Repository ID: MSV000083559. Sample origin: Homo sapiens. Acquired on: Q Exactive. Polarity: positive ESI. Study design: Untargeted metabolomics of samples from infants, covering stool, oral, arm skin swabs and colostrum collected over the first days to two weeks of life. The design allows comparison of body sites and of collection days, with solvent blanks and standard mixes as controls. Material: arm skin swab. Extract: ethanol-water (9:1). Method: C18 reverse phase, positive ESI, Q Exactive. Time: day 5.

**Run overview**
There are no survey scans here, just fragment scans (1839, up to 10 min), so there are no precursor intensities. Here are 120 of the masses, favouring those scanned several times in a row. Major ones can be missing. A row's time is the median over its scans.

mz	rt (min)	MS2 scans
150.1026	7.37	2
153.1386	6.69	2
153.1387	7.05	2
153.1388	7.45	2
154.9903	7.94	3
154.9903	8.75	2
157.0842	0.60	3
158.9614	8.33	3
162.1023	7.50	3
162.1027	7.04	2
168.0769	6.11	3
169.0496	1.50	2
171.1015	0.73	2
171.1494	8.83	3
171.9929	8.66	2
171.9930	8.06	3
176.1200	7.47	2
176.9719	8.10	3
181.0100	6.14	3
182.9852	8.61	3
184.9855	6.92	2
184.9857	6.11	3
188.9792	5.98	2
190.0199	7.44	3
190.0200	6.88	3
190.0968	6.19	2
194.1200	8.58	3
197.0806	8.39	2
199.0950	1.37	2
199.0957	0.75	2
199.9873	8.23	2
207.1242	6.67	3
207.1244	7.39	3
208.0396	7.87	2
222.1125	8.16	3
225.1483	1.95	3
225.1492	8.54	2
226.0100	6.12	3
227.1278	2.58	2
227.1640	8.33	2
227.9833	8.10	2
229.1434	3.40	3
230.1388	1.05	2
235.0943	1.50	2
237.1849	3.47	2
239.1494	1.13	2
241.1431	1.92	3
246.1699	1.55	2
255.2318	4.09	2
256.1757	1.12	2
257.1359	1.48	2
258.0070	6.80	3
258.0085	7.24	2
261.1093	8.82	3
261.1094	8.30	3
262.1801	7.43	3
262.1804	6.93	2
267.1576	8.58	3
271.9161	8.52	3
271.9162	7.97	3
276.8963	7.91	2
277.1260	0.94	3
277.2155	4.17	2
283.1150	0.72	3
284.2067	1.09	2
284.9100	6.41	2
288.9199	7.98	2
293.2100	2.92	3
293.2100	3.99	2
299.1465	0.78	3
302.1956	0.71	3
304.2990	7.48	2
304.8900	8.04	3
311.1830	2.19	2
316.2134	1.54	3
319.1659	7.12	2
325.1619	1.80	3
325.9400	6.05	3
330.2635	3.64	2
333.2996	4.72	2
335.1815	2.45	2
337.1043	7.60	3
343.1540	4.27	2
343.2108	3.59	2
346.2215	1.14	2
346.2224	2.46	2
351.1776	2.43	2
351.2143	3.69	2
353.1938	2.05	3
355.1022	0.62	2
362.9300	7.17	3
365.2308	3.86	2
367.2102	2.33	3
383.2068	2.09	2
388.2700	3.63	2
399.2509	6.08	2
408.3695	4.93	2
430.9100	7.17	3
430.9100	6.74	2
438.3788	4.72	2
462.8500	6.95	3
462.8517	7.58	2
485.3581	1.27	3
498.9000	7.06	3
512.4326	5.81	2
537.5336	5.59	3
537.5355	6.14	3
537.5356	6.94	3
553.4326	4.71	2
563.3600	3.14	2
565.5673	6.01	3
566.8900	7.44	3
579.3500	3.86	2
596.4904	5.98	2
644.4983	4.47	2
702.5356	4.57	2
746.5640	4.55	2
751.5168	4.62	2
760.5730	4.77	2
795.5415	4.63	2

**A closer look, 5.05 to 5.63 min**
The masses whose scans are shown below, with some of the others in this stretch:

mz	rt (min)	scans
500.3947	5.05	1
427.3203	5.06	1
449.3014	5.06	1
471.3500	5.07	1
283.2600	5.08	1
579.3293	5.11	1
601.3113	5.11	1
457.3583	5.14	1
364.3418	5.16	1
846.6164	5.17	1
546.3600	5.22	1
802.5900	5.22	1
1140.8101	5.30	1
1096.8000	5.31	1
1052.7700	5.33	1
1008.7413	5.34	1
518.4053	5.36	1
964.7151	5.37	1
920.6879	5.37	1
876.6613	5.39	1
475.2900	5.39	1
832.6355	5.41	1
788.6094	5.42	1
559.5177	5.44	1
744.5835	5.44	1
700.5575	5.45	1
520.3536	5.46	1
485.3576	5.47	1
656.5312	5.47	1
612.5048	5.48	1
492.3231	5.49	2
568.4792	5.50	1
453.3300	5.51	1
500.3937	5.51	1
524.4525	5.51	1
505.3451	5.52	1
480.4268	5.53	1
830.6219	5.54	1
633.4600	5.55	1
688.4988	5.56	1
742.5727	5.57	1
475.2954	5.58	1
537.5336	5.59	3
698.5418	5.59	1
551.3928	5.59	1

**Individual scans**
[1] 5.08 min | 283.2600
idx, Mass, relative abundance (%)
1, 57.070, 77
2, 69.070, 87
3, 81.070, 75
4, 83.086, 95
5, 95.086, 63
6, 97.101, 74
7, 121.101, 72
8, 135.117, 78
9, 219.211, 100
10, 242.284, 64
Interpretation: Low-mass fragments fit 83.086 C6H11+, 81.070 C6H9+, 69.070 C5H9+, 57.070 C4H9+.

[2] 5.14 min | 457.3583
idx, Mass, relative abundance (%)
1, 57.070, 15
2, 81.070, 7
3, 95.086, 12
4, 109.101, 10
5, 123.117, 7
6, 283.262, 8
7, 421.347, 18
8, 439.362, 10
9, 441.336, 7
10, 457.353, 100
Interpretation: Low-mass fragments fit 123.117 C9H15+, 109.101 C8H13+, 95.086 C7H11+, 81.070 C6H9+, 57.070 C4H9+.

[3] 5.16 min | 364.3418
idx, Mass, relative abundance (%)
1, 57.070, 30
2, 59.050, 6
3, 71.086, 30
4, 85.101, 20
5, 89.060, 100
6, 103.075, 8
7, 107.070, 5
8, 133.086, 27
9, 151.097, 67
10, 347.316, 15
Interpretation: [M+NH4]+ of C20H42O4; a weak lead is 2-[2-(2-tetradecoxyethoxy)ethoxy]ethanol, CCCCCCCCCCCCCCOCCOCCOCCO or something close to it. Estimated probability 0.63. Class: Organooxygen compounds.
Fragment ions: 57.070 C4H9+; 59.050 C3H7O+; 71.086 C5H11+; 85.101 C6H13+; 103.075 C5H11O2+; 107.070 C4H11O3+; 151.097 C6H15O4+; 347.316 C20H43O4+ (NH3 lost)

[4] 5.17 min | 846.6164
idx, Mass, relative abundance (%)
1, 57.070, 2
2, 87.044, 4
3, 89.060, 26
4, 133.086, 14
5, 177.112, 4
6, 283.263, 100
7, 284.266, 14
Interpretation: Likely CCCCCCCCCCCCCCCC(=O)OCCOCCOCCOCCOCCOCCOCCOCCOCCOCCOCCOCCOCCO or a close isomer (C42H84O15, [M+NH4]+). Estimated probability 0.74. Class: Fatty Acyls.
Fragment ions: 89.060 C4H9O2+; 133.086 C6H13O3+; 283.263 C18H35O2+

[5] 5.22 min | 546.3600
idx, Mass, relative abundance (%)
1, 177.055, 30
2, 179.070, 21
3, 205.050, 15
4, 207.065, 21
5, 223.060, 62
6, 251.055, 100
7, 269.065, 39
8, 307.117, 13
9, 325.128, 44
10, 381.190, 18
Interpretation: C28H52NO9+; most likely C28H48O9 as [M+NH4]+. No structure assigned. Estimated probability 0.88.
Fragment ions: 177.055 C10H9O3+; 179.070 C10H11O3+; 205.050 C11H9O4+; 207.065 C11H11O4+; 223.060 C11H11O5+; 251.055 C12H11O6+; 269.065 C12H13O7+

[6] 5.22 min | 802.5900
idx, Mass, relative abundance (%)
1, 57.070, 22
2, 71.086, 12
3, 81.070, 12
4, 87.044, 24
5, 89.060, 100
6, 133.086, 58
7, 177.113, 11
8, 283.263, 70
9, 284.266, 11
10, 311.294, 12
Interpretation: C40H84NO14+; most likely C40H80O14 as [M+NH4]+. No structure assigned. Estimated probability 0.83.
Structure candidates for C40H80O14 [M+NH4]+, most likely first: CCCCCCCCCCCCCCCC(=O)OCCOCCOCCOCCOCCOCCOCCOCCOCCOCCOCCOCCO (43%); CCCCCCCCC(CCCCCC)C(=O)OCCOCCOCCOCCOCCOCCOCCOCCOCCOCCOCCOCCO (4%); none of these (53%)
Fragment ions: 57.070 C4H9+; 71.086 C5H11+; 81.070 C6H9+; 87.044 C4H7O2+; 89.060 C4H9O2+; 133.086 C6H13O3+; 177.113 C8H17O4+; 283.263 C18H35O2+; 311.294 C20H39O2+

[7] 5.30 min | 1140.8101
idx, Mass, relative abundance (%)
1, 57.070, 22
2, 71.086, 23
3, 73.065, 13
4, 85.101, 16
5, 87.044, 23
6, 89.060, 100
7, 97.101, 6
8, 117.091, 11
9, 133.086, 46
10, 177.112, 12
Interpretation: [M+NH4]+ of C56H114O21; a weak lead is Polyethylene glycol cetyl ether, CCCCCCCCCCCCCCCCOCCOCCOCCOCCOCCOCCOCCOCCOCCOCCOCCOCCOCCOCCOCCOCCOCCOCCOCCOCCO or something close to it. Estimated probability 0.50.
Structure candidates for C56H114O21 [M+NH4]+, most likely first: Polyethylene glycol cetyl ether, CCCCCCCCCCCCCCCCOCCOCCOCCOCCOCCOCCOCCOCCOCCOCCOCCOCCOCCOCCOCCOCCOCCOCCOCCOCCO (37%); none of these (63%)
Fragment ions: 57.070 C4H9+; 71.086 C5H11+; 73.065 C4H9O+; 85.101 C6H13+; 87.044 C4H7O2+; 89.060 C4H9O2+; 97.101 C7H13+; 117.091 C6H13O2+; 133.086 C6H13O3+; 177.112 C8H17O4+

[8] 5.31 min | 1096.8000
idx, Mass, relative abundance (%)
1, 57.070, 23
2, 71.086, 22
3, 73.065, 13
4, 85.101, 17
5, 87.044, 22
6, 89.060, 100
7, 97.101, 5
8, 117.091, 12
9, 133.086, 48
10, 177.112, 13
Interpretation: [M+NH4]+ of C54H110O20; a weak lead is CCCCCCCCCCCCCCCCOCCOCCOCCOCCOCCOCCOCCOCCOCCOCCOCCOCCOCCOCCOCCOCCOCCOCCOCCO or something close to it. Estimated probability 0.51.
Structure candidates for C54H110O20 [M+NH4]+, most likely first: CCCCCCCCCCCCCCCCOCCOCCOCCOCCOCCOCCOCCOCCOCCOCCOCCOCCOCCOCCOCCOCCOCCOCCOCCO (36%); none of these (64%)
Fragment ions: 57.070 C4H9+; 71.086 C5H11+; 73.065 C4H9O+; 85.101 C6H13+; 87.044 C4H7O2+; 89.060 C4H9O2+; 97.101 C7H13+; 117.091 C6H13O2+; 133.086 C6H13O3+; 177.112 C8H17O4+

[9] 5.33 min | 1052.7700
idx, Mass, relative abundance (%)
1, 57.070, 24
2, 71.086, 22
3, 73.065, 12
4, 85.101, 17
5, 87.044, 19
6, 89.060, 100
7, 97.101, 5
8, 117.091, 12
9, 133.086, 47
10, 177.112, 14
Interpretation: [M+NH4]+ of C52H106O19; a weak lead is CCCCCCCCCCCCCCCCOCCOCCOCCOCCOCCOCCOCCOCCOCCOCCOCCOCCOCCOCCOCCOCCOCCOCCO or something close to it. Estimated probability 0.66.
Fragment ions: 57.070 C4H9+; 71.086 C5H11+; 73.065 C4H9O+; 85.101 C6H13+; 87.044 C4H7O2+; 89.060 C4H9O2+; 97.101 C7H13+; 117.091 C6H13O2+; 133.086 C6H13O3+; 177.112 C8H17O4+

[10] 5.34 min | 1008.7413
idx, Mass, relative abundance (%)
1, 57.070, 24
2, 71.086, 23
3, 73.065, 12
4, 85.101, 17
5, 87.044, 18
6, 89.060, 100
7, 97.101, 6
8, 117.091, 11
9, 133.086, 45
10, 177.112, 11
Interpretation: [M+NH4]+ of C50H102O18; a weak lead is CCCCCCCCCCCCCCCCOCCOCCOCCOCCOCCOCCOCCOCCOCCOCCOCCOCCOCCOCCOCCOCCOCCO or something close to it. Estimated probability 0.54.
Fragment ions: 57.070 C4H9+; 71.086 C5H11+; 73.065 C4H9O+; 85.101 C6H13+; 87.044 C4H7O2+; 89.060 C4H9O2+; 97.101 C7H13+; 117.091 C6H13O2+; 133.086 C6H13O3+; 177.112 C8H17O4+

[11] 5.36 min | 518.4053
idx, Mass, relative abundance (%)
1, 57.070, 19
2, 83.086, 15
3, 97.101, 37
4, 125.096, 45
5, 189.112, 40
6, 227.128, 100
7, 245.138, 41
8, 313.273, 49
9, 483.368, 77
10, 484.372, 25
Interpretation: Best ion formula, uncertain: C28H56NO7+.
Fragment ions: 57.070 C4H9+; 83.086 C6H11+; 97.101 C7H13+; 125.096 C8H13O+; 189.112 C9H17O4+; 227.128 C12H19O4+; 245.138 C12H21O5+; 313.273 C19H37O3+; 483.368 C28H51O6+ (H2O + NH3 lost)

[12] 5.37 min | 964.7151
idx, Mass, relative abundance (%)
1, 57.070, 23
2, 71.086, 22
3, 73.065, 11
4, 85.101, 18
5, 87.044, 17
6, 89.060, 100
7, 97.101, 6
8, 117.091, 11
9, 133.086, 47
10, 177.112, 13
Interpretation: C48H102NO17+; most likely C48H98O17 as [M+NH4]+. No structure assigned. Estimated probability 0.96.
Fragment ions: 57.070 C4H9+; 71.086 C5H11+; 73.065 C4H9O+; 85.101 C6H13+; 87.044 C4H7O2+; 89.060 C4H9O2+; 97.101 C7H13+; 117.091 C6H13O2+; 133.086 C6H13O3+; 177.112 C8H17O4+

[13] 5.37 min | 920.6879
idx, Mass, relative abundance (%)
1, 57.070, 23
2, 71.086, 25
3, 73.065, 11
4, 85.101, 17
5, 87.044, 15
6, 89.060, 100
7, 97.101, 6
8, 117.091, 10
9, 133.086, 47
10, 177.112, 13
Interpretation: C46H98NO16+; most likely C46H94O16 as [M+NH4]+. No structure assigned. Estimated probability 0.93. Class: Organooxygen compounds.
Fragment ions: 57.070 C4H9+; 71.086 C5H11+; 73.065 C4H9O+; 85.101 C6H13+; 87.044 C4H7O2+; 89.060 C4H9O2+; 97.101 C7H13+; 117.091 C6H13O2+; 133.086 C6H13O3+; 177.112 C8H17O4+

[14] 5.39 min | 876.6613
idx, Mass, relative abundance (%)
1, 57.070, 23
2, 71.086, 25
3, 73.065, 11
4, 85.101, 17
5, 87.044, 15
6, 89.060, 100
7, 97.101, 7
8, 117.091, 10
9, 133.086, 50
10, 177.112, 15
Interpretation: [M+NH4]+ of C44H90O15; a weak lead is CCCCCCCCCCCCCCCCOCCOCCOCCOCCOCCOCCOCCOCCOCCOCCOCCOCCOCCOCCO or something close to it. Estimated probability 0.52. Class: Organooxygen compounds.
Structure candidates for C44H90O15 [M+NH4]+, most likely first: CCCCCCCCCCCCCCCCOCCOCCOCCOCCOCCOCCOCCOCCOCCOCCOCCOCCOCCOCCO (43%); none of these (57%)
Fragment ions: 57.070 C4H9+; 71.086 C5H11+; 73.065 C4H9O+; 85.101 C6H13+; 87.044 C4H7O2+; 89.060 C4H9O2+; 97.101 C7H13+; 117.091 C6H13O2+; 133.086 C6H13O3+; 177.112 C8H17O4+

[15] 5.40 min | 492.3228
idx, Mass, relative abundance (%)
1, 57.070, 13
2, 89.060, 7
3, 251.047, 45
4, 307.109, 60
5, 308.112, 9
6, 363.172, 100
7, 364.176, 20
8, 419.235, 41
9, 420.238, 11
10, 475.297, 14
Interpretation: [M+NH4]+ of C28H43O4P; best candidate, uncertain: bis(2,4-ditert-butylphenyl) hydrogen phosphate, CC(C)(C)c1ccc(OP(=O)(O)Oc2ccc(C(C)(C)C)cc2C(C)(C)C)c(C(C)(C)C)c1. Estimated probability 0.64. Class: Organic phosphoric acids and derivatives.
Structure candidates for C28H43O4P [M+NH4]+, most likely first: bis(2,4-ditert-butylphenyl) hydrogen phosphate, CC(C)(C)c1ccc(OP(=O)(O)Oc2ccc(C(C)(C)C)cc2C(C)(C)C)c(C(C)(C)C)c1 (64%); bis(2,6-ditert-butylphenyl) hydrogen phosphate, CC(C)(C)c1cccc(C(C)(C)C)c1OP(=O)(O)Oc1c(C(C)(C)C)cccc1C(C)(C)C (4%); bis(3,5-ditert-butylphenyl) hydrogen phosphate, CC(C)(C)c1cc(OP(=O)(O)Oc2cc(C(C)(C)C)cc(C(C)(C)C)c2)cc(C(C)(C)C)c1 (3%); none of these (29%)
Fragment ions: 57.070 C4H9+; 251.047 C12H12O4P+; 307.109 C16H20O4P+; 363.172 C20H28O4P+; 419.235 C24H36O4P+ (C4H11N lost); 475.297 C28H44O4P+ (NH3 lost)

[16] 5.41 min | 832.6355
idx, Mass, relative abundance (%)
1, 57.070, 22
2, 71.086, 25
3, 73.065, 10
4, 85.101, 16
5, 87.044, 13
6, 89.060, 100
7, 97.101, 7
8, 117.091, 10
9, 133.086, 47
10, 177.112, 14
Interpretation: [M+NH4]+ of C42H86O14; a weak lead is CCCCCCCCCCCCCCCCOCCOCCOCCOCCOCCOCCOCCOCCOCCOCCOCCOCCOCCO or something close to it. Estimated probability 0.56. Class: Organooxygen compounds.
Fragment ions: 57.070 C4H9+; 71.086 C5H11+; 73.065 C4H9O+; 85.101 C6H13+; 87.044 C4H7O2+; 89.060 C4H9O2+; 97.101 C7H13+; 117.091 C6H13O2+; 133.086 C6H13O3+; 177.112 C8H17O4+

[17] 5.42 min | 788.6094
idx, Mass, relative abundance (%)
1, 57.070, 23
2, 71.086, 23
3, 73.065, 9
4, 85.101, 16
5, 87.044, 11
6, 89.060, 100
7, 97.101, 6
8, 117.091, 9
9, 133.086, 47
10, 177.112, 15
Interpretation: C40H86NO13+; most likely C40H82O13 as [M+NH4]+. No structure assigned. Estimated probability 0.99. Class: Organooxygen compounds.
Fragment ions: 57.070 C4H9+; 71.086 C5H11+; 73.065 C4H9O+; 85.101 C6H13+; 87.044 C4H7O2+; 89.060 C4H9O2+; 97.101 C7H13+; 117.091 C6H13O2+; 133.086 C6H13O3+; 177.112 C8H17O4+

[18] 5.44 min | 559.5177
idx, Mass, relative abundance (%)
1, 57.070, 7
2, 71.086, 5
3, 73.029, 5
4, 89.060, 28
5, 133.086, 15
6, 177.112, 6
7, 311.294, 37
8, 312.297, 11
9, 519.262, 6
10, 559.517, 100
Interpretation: [M+Na]+ of C34H68N2O2; a weak lead is N-[2-(hexadecanoylamino)ethyl]hexadecanamide, CCCCCCCCCCCCCCCC(=O)NCCNC(=O)CCCCCCCCCCCCCCC or something close to it. Another ion of the same compound would help confirm this. Estimated probability 0.56.
Fragment ions: 57.070 C4H9+; 71.086 C5H11+; 73.029 C3H5O2+; 311.294 C20H39O2+; 559.517 precursor

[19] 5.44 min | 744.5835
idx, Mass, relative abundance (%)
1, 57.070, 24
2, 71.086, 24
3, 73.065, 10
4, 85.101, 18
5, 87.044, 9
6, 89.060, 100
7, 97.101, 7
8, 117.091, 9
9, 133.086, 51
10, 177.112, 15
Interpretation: C38H82NO12+; most likely C38H78O12 as [M+NH4]+. No structure assigned. Estimated probability 0.99. Class: Organooxygen compounds.
Structure candidates for C38H78O12 [M+NH4]+, most likely first: CCCCCCCCCCCCCCCCOCCOCCOCCOCCOCCOCCOCCOCCOCCOCCOCCO (44%); none of these (56%)
Fragment ions: 57.070 C4H9+; 71.086 C5H11+; 73.065 C4H9O+; 85.101 C6H13+; 87.044 C4H7O2+; 89.060 C4H9O2+; 97.101 C7H13+; 117.091 C6H13O2+; 133.086 C6H13O3+; 177.112 C8H17O4+

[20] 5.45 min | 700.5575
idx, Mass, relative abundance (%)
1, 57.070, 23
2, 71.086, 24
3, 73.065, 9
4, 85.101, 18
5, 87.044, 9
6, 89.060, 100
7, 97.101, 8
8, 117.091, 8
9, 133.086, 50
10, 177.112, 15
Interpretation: [M+NH4]+ of C36H74O11; a weak lead is CCCCCCCCCCCCCCCCOCCOCCOCCOCCOCCOCCOCCOCCOCCOCCO or something close to it. Estimated probability 0.51.
Fragment ions: 57.070 C4H9+; 71.086 C5H11+; 73.065 C4H9O+; 85.101 C6H13+; 87.044 C4H7O2+; 89.060 C4H9O2+; 97.101 C7H13+; 117.091 C6H13O2+; 133.086 C6H13O3+; 177.112 C8H17O4+

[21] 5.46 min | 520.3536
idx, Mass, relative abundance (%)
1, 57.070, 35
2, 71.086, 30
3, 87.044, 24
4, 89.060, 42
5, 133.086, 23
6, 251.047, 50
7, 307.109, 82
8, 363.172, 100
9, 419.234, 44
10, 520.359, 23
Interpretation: C30H51NO4P+; most likely C30H47O4P as [M+NH4]+. No structure assigned. Estimated probability 0.77.
Structure candidates for C30H47O4P [M+NH4]+, most likely first: bis(2,4-ditert-butylphenyl) ethyl phosphate, CCOP(=O)(Oc1ccc(C(C)(C)C)cc1C(C)(C)C)Oc1ccc(C(C)(C)C)cc1C(C)(C)C (49%); bis(4-nonylphenyl) hydrogen phosphate, CCCCCCCCCc1ccc(OP(=O)(O)Oc2ccc(CCCCCCCCC)cc2)cc1 (3%); none of these (48%)
Fragment ions: 57.070 C4H9+; 71.086 C5H11+; 251.047 C12H12O4P+; 307.109 C16H20O4P+; 363.172 C20H28O4P+; 419.234 C24H36O4P+; 520.359 precursor

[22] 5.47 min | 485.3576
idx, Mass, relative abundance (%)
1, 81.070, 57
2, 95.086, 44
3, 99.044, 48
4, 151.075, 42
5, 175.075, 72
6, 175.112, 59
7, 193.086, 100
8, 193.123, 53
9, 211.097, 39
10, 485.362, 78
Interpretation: Low-mass fragments fit 95.086 C7H11+, 81.070 C6H9+. Formula candidates: C26H49N2O6+ 0.23.

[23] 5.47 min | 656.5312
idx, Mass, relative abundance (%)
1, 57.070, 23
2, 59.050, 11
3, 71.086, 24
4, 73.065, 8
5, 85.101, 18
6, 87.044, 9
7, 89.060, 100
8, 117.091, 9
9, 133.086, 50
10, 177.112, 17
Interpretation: Likely CCCCCCCCCCCCCCCCOCCOCCOCCOCCOCCOCCOCCOCCOCCO or a close isomer (C34H70O10, [M+NH4]+). Estimated probability 0.70. Class: Organooxygen compounds.
Fragment ions: 57.070 C4H9+; 59.050 C3H7O+; 71.086 C5H11+; 73.065 C4H9O+; 85.101 C6H13+; 87.044 C4H7O2+; 117.091 C6H13O2+

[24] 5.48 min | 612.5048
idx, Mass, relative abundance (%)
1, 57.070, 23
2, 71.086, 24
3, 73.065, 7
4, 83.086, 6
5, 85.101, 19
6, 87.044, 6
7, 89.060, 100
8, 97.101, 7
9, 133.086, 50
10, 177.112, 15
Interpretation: [M+NH4]+ of C32H66O9; a weak lead is CCCCCCCCCCCCCCCCOCCOCCOCCOCCOCCOCCOCCOCCO or something close to it. Estimated probability 0.69.
Fragment ions: 57.070 C4H9+; 71.086 C5H11+; 73.065 C4H9O+; 83.086 C6H11+; 85.101 C6H13+; 87.044 C4H7O2+; 97.101 C7H13+

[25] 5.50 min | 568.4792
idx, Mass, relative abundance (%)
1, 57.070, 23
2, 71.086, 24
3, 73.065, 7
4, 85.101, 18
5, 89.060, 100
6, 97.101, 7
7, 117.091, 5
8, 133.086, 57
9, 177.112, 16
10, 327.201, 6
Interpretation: [M+NH4]+ of C30H62O8; a weak lead is CCCCCCCCCCCCCCCCOCCOCCOCCOCCOCCOCCOCCO or something close to it. Estimated probability 0.65. Class: Organooxygen compounds.
Fragment ions: 57.070 C4H9+; 71.086 C5H11+; 73.065 C4H9O+; 85.101 C6H13+; 97.101 C7H13+; 117.091 C6H13O2+; 327.201 C14H31O8+

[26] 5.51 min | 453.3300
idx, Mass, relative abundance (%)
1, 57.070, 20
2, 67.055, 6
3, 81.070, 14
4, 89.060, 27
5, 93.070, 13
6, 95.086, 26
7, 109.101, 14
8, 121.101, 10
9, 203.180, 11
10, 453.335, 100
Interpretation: Low-mass fragments fit 121.101 C9H13+, 109.101 C8H13+, 95.086 C7H11+, 93.070 C7H9+, 89.060 C4H9O2+, 81.070 C6H9+, 67.055 C5H7+, 57.070 C4H9+. Often a marker: 89.060 (polyethylene glycol unit); isomers are possible. Formula candidates: C25H45N2O5+ 0.14.

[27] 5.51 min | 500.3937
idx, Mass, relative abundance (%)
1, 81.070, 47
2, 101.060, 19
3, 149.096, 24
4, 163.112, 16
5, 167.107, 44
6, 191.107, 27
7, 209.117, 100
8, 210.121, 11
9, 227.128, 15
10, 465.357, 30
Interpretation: C28H54NO6+; most likely C28H50O6 as [M+NH4]+. No structure assigned. A better scan would help confirm this. Estimated probability 0.85.
Fragment ions: 81.070 C6H9+; 101.060 C5H9O2+; 149.096 C10H13O+; 163.112 C11H15O+; 167.107 C10H15O2+; 191.107 C12H15O2+; 209.117 C12H17O3+; 227.128 C12H19O4+; 465.357 C28H49O5+ (H2O + NH3 lost)

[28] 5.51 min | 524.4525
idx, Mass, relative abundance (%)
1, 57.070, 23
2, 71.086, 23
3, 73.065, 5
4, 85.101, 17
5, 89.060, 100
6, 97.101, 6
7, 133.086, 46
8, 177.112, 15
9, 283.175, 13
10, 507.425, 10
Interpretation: [M+NH4]+ of C28H58O7; a weak lead is CCCCCCCCCCCCCCCCOCCOCCOCCOCCOCCOCCO or something close to it. Estimated probability 0.65. Class: Organooxygen compounds.
Fragment ions: 57.070 C4H9+; 71.086 C5H11+; 73.065 C4H9O+; 85.101 C6H13+; 97.101 C7H13+; 283.175 C12H27O7+; 507.425 C28H59O7+ (NH3 lost)

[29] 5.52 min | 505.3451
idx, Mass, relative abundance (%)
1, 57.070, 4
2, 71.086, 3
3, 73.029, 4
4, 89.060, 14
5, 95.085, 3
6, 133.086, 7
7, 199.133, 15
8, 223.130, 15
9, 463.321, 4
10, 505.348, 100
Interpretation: Elutes with scan 27, and together they fit one molecule, C28H50O6, as [M+NH4]+ there and [M+Na]+ here. Without that clue: Low-mass fragments fit 95.085 C7H11+, 89.060 C4H9O2+, 73.029 C3H5O2+, 71.086 C5H11+, 57.070 C4H9+. Often a marker: 89.060 (polyethylene glycol unit); isomers are possible.

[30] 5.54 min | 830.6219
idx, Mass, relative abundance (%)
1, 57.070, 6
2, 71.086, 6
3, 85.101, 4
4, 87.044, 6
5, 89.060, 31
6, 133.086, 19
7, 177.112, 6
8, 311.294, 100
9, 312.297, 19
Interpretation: Likely CCCCCCCCCCCCCCCCCC(=O)OCCOCCOCCOCCOCCOCCOCCOCCOCCOCCOCCOCCO or a close isomer (C42H84O14, [M+NH4]+). Estimated probability 0.73.
Fragment ions: 57.070 C4H9+; 71.086 C5H11+; 85.101 C6H13+; 87.044 C4H7O2+; 89.060 C4H9O2+; 133.086 C6H13O3+; 177.112 C8H17O4+; 311.294 C20H39O2+

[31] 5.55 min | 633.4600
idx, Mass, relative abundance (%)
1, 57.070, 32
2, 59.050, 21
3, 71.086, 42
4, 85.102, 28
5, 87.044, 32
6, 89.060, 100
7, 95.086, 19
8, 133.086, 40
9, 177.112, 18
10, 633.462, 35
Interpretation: Low-mass fragments fit 95.086 C7H11+, 89.060 C4H9O2+, 87.044 C4H7O2+, 85.102 C6H13+, 71.086 C5H11+, 59.050 C3H7O+, 57.070 C4H9+. Often a marker: 89.060 (polyethylene glycol unit); isomers are possible. Formula candidates: C34H65O10+ 0.17.

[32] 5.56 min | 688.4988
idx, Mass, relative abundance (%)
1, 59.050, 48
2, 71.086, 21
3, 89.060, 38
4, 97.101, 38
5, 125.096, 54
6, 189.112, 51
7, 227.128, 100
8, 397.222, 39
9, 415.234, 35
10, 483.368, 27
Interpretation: Best ion formula, uncertain: C37H70NO10+.
Fragment ions: 59.050 C3H7O+; 71.086 C5H11+; 97.101 C7H13+; 125.096 C8H13O+; 189.112 C9H17O4+; 227.128 C12H19O4+; 415.234 C21H35O8+; 483.368 C28H51O6+

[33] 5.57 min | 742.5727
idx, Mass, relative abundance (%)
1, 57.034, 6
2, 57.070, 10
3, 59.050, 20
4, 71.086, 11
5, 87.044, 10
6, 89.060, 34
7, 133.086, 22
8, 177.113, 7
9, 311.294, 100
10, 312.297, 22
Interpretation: [M+NH4]+ of C38H76O12; a weak lead is CCCCCCCCCCCCCCCCCC(=O)OCCOCCOCCOCCOCCOCCOCCOCCOCCOCCO or something close to it. Estimated probability 0.64. Class: Fatty Acyls.
Fragment ions: 57.034 C3H5O+; 57.070 C4H9+; 59.050 C3H7O+; 71.086 C5H11+; 87.044 C4H7O2+; 89.060 C4H9O2+; 133.086 C6H13O3+; 177.113 C8H17O4+; 311.294 C20H39O2+

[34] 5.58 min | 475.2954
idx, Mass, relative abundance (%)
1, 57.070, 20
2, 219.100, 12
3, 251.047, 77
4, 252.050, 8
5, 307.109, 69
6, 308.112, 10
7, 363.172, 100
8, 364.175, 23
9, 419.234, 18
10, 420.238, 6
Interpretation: C28H44O4P+; most likely C28H43O4P as [M+H]+. No structure assigned. Estimated probability 0.90.
Fragment ions: 57.070 C4H9+; 251.047 C12H12O4P+; 307.109 C16H20O4P+; 363.172 C20H28O4P+; 419.234 C24H36O4P+ (C4H8 lost)

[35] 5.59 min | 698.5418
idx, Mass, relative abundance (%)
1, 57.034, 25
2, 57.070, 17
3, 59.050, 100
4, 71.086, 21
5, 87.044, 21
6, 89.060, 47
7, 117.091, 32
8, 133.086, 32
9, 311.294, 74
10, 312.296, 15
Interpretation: C36H76NO11+; most likely C36H72O11 as [M+NH4]+. No structure assigned. Estimated probability 0.77.
Fragment ions: 57.034 C3H5O+; 57.070 C4H9+; 59.050 C3H7O+; 71.086 C5H11+; 87.044 C4H7O2+; 89.060 C4H9O2+; 117.091 C6H13O2+; 133.086 C6H13O3+; 311.294 C20H39O2+

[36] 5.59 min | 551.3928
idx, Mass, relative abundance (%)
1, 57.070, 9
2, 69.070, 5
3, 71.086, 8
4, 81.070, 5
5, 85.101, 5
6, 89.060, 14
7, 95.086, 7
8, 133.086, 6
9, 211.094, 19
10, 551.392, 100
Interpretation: Elutes with scan 28, and the two masses fit one molecule, C28H58O7, as [M+NH4]+ there and [M+2Na-H]+ here. From this scan alone: Best ion formula, uncertain: C30H56NaO7+.
Fragment ions: 57.070 C4H9+; 69.070 C5H9+; 71.086 C5H11+; 81.070 C6H9+; 85.101 C6H13+; 95.086 C7H11+; 211.094 C9H16NaO4+; 551.392 precursor

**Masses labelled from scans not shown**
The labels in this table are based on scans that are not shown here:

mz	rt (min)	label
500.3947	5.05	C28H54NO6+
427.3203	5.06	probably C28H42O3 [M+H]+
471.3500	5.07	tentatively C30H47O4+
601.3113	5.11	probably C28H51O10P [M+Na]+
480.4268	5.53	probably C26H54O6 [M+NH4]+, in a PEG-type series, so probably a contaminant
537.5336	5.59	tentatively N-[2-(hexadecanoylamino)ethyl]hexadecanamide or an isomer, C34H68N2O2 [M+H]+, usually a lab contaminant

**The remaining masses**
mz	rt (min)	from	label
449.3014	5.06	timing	probably [M+Na]+ of the molecule that gives 427.3203 (C28H42O3)
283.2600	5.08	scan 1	unlabelled
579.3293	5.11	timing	probably [M+H]+ of the molecule that gives 601.3113 (C28H51O10P)
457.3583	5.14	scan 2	unlabelled
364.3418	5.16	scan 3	tentatively 2-[2-(2-tetradecoxyethoxy)ethoxy]ethanol or an isomer, C20H42O4 [M+NH4]+, usually a lab contaminant
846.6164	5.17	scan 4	likely CCCCCCCCCCCCCCCC(=O)OCCOCCOCCOCCOCCOCCOCCOCCOCCOCCOCCOCCOCCO or an isomer, C42H84O15 [M+NH4]+, usually a lab contaminant
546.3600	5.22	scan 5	probably C28H48O9 [M+NH4]+
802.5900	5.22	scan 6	probably C40H80O14 [M+NH4]+
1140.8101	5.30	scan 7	tentatively Polyethylene glycol cetyl ether or an isomer, C56H114O21 [M+NH4]+, usually a lab contaminant
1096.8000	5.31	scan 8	tentatively CCCCCCCCCCCCCCCCOCCOCCOCCOCCOCCOCCOCCOCCOCCOCCOCCOCCOCCOCCOCCOCCOCCOCCOCCO or an isomer, C54H110O20 [M+NH4]+, usually a lab contaminant
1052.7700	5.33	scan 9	tentatively CCCCCCCCCCCCCCCCOCCOCCOCCOCCOCCOCCOCCOCCOCCOCCOCCOCCOCCOCCOCCOCCOCCOCCO or an isomer, C52H106O19 [M+NH4]+, usually a lab contaminant
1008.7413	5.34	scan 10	tentatively CCCCCCCCCCCCCCCCOCCOCCOCCOCCOCCOCCOCCOCCOCCOCCOCCOCCOCCOCCOCCOCCOCCO or an isomer, C50H102O18 [M+NH4]+, usually a lab contaminant
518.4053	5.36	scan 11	tentatively C28H56NO7+
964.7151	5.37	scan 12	probably C48H98O17 [M+NH4]+, in a PEG-type series, so probably a contaminant
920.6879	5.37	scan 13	probably C46H94O16 [M+NH4]+, in a PEG-type series, so probably a contaminant
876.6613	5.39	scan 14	tentatively CCCCCCCCCCCCCCCCOCCOCCOCCOCCOCCOCCOCCOCCOCCOCCOCCOCCOCCOCCO or an isomer, C44H90O15 [M+NH4]+, usually a lab contaminant
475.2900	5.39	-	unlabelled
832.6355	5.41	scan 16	tentatively CCCCCCCCCCCCCCCCOCCOCCOCCOCCOCCOCCOCCOCCOCCOCCOCCOCCOCCO or an isomer, C42H86O14 [M+NH4]+, usually a lab contaminant
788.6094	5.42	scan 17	probably C40H82O13 [M+NH4]+, in a PEG-type series, so probably a contaminant
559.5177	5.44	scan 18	tentatively N-[2-(hexadecanoylamino)ethyl]hexadecanamide or an isomer, C34H68N2O2 [M+Na]+, usually a lab contaminant
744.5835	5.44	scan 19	probably C38H78O12 [M+NH4]+, in a PEG-type series, so probably a contaminant
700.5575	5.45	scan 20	tentatively CCCCCCCCCCCCCCCCOCCOCCOCCOCCOCCOCCOCCOCCOCCOCCO or an isomer, C36H74O11 [M+NH4]+, usually a lab contaminant
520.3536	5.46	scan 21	probably C30H47O4P [M+NH4]+
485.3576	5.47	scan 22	unlabelled
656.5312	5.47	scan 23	likely CCCCCCCCCCCCCCCCOCCOCCOCCOCCOCCOCCOCCOCCOCCO or an isomer, C34H70O10 [M+NH4]+, usually a lab contaminant
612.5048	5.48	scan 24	tentatively CCCCCCCCCCCCCCCCOCCOCCOCCOCCOCCOCCOCCOCCO or an isomer, C32H66O9 [M+NH4]+, usually a lab contaminant
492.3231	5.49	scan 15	tentatively bis(2,4-ditert-butylphenyl) hydrogen phosphate, C28H43O4P [M+NH4]+, usually a lab contaminant
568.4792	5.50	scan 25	tentatively CCCCCCCCCCCCCCCCOCCOCCOCCOCCOCCOCCOCCO or an isomer, C30H62O8 [M+NH4]+, usually a lab contaminant
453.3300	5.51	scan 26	unlabelled
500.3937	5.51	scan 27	probably C28H50O6 [M+NH4]+
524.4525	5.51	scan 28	tentatively CCCCCCCCCCCCCCCCOCCOCCOCCOCCOCCOCCO or an isomer, C28H58O7 [M+NH4]+, usually a lab contaminant
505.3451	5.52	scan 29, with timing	probably [M+Na]+ of the molecule that gives 500.3937 (C28H50O6)
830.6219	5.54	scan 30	likely CCCCCCCCCCCCCCCCCC(=O)OCCOCCOCCOCCOCCOCCOCCOCCOCCOCCOCCOCCO or an isomer, C42H84O14 [M+NH4]+, usually a lab contaminant
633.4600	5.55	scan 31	unlabelled
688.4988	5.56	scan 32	tentatively C37H70NO10+
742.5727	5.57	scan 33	tentatively CCCCCCCCCCCCCCCCCC(=O)OCCOCCOCCOCCOCCOCCOCCOCCOCCOCCO or an isomer, C38H76O12 [M+NH4]+, usually a lab contaminant
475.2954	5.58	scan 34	probably C28H43O4P [M+H]+
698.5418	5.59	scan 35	probably C36H72O11 [M+NH4]+
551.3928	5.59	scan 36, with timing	tentatively C30H56NaO7+, though it may just be [M+2Na-H]+ of the molecule that gives 524.4525 (tentatively CCCCCCCCCCCCCCCCOCCOCCOCCOCCOCCOCCO or an isomer), usually a lab contaminant

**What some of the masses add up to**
- At 5.06 min, 2 masses probably come from one molecule, C28H42O3: 427.3203 [M+H]+ and 449.3014 [M+Na]+.
- At 5.11 min, 2 masses probably come from one molecule, C28H51O10P: 601.3113 [M+Na]+ and 579.3293 [M+H]+.
- At 5.51 min, 2 masses probably come from one molecule, C28H50O6: 500.3937 [M+NH4]+ and 505.3451 [M+Na]+.